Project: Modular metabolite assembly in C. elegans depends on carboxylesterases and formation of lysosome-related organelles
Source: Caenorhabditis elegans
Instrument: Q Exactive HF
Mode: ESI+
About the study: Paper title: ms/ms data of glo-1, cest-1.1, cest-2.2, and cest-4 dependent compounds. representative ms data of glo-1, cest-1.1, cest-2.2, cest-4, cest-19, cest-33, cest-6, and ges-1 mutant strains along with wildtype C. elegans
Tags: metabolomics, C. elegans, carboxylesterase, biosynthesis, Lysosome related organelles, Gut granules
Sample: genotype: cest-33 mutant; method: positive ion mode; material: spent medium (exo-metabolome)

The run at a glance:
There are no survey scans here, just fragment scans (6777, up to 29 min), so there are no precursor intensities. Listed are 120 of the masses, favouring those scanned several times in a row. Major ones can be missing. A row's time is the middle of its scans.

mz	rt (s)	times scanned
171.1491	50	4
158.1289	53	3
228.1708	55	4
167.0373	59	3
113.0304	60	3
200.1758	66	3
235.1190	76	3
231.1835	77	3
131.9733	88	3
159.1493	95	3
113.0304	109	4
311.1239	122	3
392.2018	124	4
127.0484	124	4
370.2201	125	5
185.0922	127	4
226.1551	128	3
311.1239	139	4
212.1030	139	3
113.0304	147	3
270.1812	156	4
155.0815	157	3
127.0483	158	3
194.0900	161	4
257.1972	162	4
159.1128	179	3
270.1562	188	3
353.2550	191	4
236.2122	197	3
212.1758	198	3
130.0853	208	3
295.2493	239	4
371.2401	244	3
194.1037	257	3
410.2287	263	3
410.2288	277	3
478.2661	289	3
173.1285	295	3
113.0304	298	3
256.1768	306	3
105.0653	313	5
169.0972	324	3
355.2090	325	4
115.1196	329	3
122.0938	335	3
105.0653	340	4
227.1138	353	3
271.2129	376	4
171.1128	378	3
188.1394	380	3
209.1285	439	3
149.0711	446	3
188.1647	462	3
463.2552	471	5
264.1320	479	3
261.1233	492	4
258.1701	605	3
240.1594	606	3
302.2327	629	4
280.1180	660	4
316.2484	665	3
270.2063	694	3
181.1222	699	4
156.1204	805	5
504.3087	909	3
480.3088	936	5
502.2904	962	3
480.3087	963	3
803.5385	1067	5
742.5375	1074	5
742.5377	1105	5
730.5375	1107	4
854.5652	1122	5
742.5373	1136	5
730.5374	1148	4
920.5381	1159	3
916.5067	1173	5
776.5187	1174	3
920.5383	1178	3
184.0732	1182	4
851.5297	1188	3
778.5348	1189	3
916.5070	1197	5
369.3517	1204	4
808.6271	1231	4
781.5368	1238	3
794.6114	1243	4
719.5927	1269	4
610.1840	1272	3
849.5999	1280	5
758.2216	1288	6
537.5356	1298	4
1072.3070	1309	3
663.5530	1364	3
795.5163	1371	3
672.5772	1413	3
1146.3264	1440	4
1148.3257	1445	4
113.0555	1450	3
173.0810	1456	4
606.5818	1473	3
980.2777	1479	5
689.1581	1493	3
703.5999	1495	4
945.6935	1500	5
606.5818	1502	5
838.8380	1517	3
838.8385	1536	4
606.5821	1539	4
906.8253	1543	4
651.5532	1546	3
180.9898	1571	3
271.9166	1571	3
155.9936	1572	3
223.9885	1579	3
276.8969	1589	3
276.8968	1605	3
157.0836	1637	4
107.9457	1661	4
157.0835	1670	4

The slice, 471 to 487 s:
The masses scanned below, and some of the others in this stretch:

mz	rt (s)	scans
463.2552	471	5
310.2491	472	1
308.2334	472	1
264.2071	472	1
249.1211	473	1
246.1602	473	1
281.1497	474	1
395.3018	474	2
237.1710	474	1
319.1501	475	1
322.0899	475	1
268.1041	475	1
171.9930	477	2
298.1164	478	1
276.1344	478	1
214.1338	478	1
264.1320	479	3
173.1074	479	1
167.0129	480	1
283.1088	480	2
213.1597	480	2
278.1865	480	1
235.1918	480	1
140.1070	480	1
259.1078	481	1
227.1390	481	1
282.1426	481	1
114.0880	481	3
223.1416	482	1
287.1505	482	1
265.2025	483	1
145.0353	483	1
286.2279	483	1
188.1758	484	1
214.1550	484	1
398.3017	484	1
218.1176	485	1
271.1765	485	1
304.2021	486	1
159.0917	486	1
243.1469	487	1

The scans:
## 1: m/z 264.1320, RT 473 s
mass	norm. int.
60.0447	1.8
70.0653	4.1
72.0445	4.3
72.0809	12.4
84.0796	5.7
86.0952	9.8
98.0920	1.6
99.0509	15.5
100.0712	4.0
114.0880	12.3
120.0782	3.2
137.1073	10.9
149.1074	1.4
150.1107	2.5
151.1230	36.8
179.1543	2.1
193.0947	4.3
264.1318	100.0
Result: Likely formula C11H19N3O3 ([M+Na]+, ion C11H19N3NaO3+). Likely class: Carboxylic acids and derivatives. Another ion of the same compound would help confirm this.

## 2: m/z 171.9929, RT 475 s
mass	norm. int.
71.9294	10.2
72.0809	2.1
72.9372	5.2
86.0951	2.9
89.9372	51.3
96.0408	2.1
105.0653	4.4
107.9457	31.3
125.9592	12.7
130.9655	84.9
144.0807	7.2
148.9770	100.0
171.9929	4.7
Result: Reads as inorganic or metal-containing ion.

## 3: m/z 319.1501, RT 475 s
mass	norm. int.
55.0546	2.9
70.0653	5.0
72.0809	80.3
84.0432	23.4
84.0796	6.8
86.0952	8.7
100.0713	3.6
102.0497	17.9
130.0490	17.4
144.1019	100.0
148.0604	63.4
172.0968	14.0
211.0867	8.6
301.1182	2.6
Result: Likely formula C13H22N2O7 ([M+H]+, ion C13H23N2O7+). Likely class: Carboxylic acids and derivatives.
Possible structures for C13H22N2O7 [M+H]+ (probability): CC(O)C(=O)NC(C(=O)NC(CCC(=O)O)C(=O)O)C(C)C (in silico) 0.15 | something else 0.85

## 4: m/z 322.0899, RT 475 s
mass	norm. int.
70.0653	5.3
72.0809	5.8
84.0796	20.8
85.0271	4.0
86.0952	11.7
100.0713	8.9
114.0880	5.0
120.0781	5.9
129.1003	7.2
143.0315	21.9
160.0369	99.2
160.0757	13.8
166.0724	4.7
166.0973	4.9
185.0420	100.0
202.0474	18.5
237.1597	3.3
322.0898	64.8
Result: Likely formula C13H17NO7 ([M+Na]+, ion C13H17NNaO7+).
Possible structures for C13H17NO7 [M+Na]+ (probability): anthraniloyl-O-glucose, Nc1ccccc1C(=O)OC1OC(CO)C(O)C(O)C1O 0.19 | O=C(O)c1ccccc1NC1OC(CO)C(O)C(O)C1O 0.07 | something else 0.74

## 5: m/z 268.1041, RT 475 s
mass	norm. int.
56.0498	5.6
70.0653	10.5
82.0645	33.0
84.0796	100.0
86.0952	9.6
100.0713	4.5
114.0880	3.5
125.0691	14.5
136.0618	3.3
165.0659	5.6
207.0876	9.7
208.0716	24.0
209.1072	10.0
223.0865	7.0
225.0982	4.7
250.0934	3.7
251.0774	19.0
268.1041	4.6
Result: Mass differences fit NH3 to 251.0774. Tentative composition C10H14N5O4+.

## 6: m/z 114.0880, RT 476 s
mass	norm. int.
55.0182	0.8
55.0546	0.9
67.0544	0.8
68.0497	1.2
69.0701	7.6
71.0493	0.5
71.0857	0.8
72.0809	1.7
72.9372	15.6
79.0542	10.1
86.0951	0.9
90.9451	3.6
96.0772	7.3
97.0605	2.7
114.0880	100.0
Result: Mass differences fit NH3 to 97.0605, H2O to 96.0772.

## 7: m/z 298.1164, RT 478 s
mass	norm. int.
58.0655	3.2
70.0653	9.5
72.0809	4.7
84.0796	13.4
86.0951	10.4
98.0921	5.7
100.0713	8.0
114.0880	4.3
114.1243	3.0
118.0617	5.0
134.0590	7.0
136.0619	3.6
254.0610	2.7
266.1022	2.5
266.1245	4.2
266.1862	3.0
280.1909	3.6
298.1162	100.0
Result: The ion is C14H17N3NaO3+. Likely class: Carboxylic acids and derivatives. Another ion of the same compound would help confirm this.

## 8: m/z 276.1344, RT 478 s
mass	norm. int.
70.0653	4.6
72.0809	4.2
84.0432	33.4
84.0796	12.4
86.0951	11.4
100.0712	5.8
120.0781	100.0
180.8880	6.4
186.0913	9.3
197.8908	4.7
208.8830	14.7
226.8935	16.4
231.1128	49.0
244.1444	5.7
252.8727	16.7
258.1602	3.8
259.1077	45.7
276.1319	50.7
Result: The ion is C14H18N3O3+. Another ion of the same compound would help confirm this.

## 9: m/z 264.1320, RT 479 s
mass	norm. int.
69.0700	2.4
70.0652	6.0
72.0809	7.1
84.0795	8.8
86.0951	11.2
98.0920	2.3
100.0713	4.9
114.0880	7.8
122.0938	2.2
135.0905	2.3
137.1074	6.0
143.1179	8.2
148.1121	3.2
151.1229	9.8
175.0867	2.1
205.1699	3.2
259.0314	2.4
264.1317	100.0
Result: Tentative composition C11H19N3NaO3+. Another ion of the same compound would help confirm this.

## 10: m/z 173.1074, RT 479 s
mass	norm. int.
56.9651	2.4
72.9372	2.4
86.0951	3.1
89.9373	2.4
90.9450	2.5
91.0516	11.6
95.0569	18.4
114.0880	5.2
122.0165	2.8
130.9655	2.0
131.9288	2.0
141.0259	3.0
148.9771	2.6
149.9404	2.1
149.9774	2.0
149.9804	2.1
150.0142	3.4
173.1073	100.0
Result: Tentative composition C11H13N2+. The call may need more than this one scan.

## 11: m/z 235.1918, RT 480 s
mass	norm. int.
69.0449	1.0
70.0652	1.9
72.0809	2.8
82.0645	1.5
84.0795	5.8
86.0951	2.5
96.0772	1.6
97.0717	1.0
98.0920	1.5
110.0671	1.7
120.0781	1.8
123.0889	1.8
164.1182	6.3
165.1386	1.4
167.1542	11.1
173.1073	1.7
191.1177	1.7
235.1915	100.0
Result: Small ions: 82.0645 C5H8N+, 72.0809 C4H10N+, 70.0652 C4H8N+, 69.0449 C3H5N2+. Often a marker: 70.0652 (proline immonium); isomers are possible.

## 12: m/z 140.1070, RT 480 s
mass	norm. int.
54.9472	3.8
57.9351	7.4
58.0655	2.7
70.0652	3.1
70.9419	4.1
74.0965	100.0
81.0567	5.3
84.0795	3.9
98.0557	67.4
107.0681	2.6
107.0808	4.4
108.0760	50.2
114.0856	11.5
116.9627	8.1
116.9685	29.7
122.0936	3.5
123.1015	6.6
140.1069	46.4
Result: The ion is C8H14NO+. Another ion of the same compound would help confirm this.

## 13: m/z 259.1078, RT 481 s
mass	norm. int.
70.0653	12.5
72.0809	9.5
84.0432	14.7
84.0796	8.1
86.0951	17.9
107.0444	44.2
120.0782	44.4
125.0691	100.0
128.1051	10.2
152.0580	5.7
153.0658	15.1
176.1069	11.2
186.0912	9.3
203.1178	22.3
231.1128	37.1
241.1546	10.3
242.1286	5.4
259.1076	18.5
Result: Mass differences fit CO to 231.1128. The ion is C14H15N2O3+.

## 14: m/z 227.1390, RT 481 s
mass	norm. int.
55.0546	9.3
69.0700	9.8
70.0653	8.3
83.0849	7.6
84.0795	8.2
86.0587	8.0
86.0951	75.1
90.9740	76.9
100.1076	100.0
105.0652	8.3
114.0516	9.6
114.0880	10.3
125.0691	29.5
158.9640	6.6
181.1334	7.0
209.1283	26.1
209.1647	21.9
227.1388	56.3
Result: Mass differences fit H2O to 209.1283. Tentative composition C11H19N2O3+. Another ion of the same compound would help confirm this. Much of the strong signal is not assigned to this ion.

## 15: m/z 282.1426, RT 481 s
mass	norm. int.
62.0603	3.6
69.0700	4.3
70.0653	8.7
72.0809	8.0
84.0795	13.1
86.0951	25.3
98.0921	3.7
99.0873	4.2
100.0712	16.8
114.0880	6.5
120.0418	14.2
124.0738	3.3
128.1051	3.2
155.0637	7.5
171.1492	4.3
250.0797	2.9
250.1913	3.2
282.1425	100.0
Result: Tentative composition C11H21N3NaO4+. Another ion of the same compound would help confirm this.

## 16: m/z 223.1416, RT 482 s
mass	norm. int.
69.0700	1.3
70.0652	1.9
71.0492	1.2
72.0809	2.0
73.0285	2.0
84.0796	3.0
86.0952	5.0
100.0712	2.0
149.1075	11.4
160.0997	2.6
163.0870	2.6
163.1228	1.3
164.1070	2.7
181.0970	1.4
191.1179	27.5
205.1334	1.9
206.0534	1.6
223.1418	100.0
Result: The ion is C10H20N2NaO2+. Another ion of the same compound would help confirm this.

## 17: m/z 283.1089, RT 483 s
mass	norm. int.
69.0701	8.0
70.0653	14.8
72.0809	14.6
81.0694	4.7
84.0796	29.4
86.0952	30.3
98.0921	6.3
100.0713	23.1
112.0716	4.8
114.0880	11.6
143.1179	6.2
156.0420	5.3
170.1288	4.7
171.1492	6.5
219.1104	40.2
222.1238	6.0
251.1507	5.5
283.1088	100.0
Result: Small ions: 81.0694 C6H9+, 72.0809 C4H10N+, 70.0653 C4H8N+, 69.0701 C5H9+. Often a marker: 70.0653 (proline immonium); isomers are possible.

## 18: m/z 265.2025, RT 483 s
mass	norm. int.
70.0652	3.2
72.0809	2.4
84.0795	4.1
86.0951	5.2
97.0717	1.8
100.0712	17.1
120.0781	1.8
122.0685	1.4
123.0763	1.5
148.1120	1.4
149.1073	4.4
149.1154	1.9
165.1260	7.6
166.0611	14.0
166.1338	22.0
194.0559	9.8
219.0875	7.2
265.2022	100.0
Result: Small ions: 148.1120 C10H14N+, 72.0809 C4H10N+, 70.0652 C4H8N+.

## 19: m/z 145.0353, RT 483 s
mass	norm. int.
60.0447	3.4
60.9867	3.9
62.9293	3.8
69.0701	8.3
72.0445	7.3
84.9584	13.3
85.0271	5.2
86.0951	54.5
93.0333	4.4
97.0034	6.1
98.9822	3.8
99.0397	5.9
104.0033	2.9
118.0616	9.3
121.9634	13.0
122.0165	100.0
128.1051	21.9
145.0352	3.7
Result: Small ions: 72.0445 C3H6NO+.

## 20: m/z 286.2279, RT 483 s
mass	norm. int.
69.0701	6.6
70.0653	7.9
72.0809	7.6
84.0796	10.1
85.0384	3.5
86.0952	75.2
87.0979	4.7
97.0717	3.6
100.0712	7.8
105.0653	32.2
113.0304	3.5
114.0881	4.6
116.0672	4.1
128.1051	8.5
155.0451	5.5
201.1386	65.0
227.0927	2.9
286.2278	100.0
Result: Small ions: 72.0809 C4H10N+, 70.0653 C4H8N+, 69.0701 C5H9+.

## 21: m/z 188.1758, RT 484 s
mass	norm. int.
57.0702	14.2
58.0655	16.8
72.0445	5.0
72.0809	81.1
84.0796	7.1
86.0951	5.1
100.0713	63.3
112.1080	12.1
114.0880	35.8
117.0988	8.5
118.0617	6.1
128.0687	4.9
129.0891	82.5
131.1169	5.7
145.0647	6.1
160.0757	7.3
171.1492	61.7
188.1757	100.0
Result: Mass differences fit NH3 to 171.1492. Tentatively N8-Acetylspermidine, CC(=O)NCCCCNCCCN (C9H21N3O, [M+H]+).

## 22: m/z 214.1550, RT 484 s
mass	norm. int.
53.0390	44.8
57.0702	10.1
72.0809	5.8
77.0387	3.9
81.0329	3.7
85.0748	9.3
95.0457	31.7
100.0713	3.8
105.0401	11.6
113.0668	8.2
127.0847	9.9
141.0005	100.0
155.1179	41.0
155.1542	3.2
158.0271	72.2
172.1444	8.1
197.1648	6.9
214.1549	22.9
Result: The ion is C10H20N3O2+. This scan alone may not settle the call. Much of the strong signal is not assigned to this ion.

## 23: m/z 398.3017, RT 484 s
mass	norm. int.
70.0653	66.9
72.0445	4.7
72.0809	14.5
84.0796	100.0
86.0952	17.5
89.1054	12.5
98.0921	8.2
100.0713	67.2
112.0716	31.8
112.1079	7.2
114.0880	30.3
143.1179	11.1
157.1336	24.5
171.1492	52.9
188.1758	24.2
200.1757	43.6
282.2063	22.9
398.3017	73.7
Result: Small ions: 72.0809 C4H10N+, 70.0653 C4H8N+. Often a marker: 70.0653 (proline immonium); isomers are possible.

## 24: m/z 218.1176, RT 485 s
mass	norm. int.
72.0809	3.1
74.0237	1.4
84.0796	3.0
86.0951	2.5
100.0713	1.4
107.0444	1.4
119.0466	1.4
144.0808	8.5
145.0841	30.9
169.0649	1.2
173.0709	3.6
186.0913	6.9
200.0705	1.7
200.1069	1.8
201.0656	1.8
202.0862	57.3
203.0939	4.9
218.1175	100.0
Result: Mass differences fit CH4O to 186.0913. Likely formula C13H15NO2 ([M+H]+, ion C13H16NO2+).
Possible structures for C13H15NO2 [M+H]+ (probability): 1-ethenyl-6,7-dimethoxy-3,4-dihydroisoquinoline, C=CC1=NCCc2cc(OC)c(OC)cc21 0.19 | 6,8-Dimethoxy-1,3-dimethylisoquinoline, COc1cc(OC)c2c(C)nc(C)cc2c1 0.04 | something else 0.77

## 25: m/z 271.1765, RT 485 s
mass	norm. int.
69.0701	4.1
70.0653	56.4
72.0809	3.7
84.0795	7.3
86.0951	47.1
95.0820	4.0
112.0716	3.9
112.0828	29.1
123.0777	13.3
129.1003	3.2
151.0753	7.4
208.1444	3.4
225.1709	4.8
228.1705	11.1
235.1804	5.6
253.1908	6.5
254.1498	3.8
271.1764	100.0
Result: Mass differences fit HNCO to 228.1705. Small ions: 72.0809 C4H10N+, 70.0653 C4H8N+, 69.0701 C5H9+. Often a marker: 70.0653 (proline immonium); isomers are possible.

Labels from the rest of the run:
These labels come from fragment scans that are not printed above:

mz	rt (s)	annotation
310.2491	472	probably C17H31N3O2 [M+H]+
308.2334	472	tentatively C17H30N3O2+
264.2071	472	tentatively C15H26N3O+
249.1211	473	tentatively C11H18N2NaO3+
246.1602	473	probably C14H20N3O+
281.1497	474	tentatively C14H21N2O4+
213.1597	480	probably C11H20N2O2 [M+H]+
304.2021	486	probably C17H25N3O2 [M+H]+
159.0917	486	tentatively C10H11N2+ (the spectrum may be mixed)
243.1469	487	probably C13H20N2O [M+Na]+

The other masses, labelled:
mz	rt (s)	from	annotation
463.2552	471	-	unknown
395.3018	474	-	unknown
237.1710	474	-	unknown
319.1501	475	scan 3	probably C13H22N2O7 [M+H]+
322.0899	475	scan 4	probably C13H17NO7 [M+Na]+
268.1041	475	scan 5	tentatively C10H14N5O4+
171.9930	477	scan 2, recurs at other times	probably an inorganic or metal-containing ion (perhaps background, or a peak's tail)
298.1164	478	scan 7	probably C14H17N3NaO3+
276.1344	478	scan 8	probably C14H18N3O3+
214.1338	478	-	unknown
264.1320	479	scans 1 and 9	probably C11H19N3O3 [M+Na]+
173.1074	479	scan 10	tentatively C11H13N2+
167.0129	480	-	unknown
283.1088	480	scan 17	unknown
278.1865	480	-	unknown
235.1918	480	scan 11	unknown
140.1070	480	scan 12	probably C8H14NO+
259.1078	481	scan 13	probably C14H15N2O3+
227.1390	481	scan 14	tentatively C11H19N2O3+ (the spectrum may be mixed)
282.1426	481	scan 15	tentatively C11H21N3NaO4+
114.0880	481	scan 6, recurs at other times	unknown (perhaps background, or a peak's tail)
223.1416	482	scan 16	probably C10H20N2NaO2+
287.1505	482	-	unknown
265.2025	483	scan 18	unknown
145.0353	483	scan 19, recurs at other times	unknown (perhaps background, or a peak's tail)
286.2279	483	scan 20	unknown
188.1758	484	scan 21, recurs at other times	tentatively N8-Acetylspermidine, C9H21N3O [M+H]+ (perhaps background, or a peak's tail)
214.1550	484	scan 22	probably C10H20N3O2+ (the spectrum may be mixed)
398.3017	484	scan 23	unknown
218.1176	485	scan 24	probably C13H15NO2 [M+H]+
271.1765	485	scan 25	unknown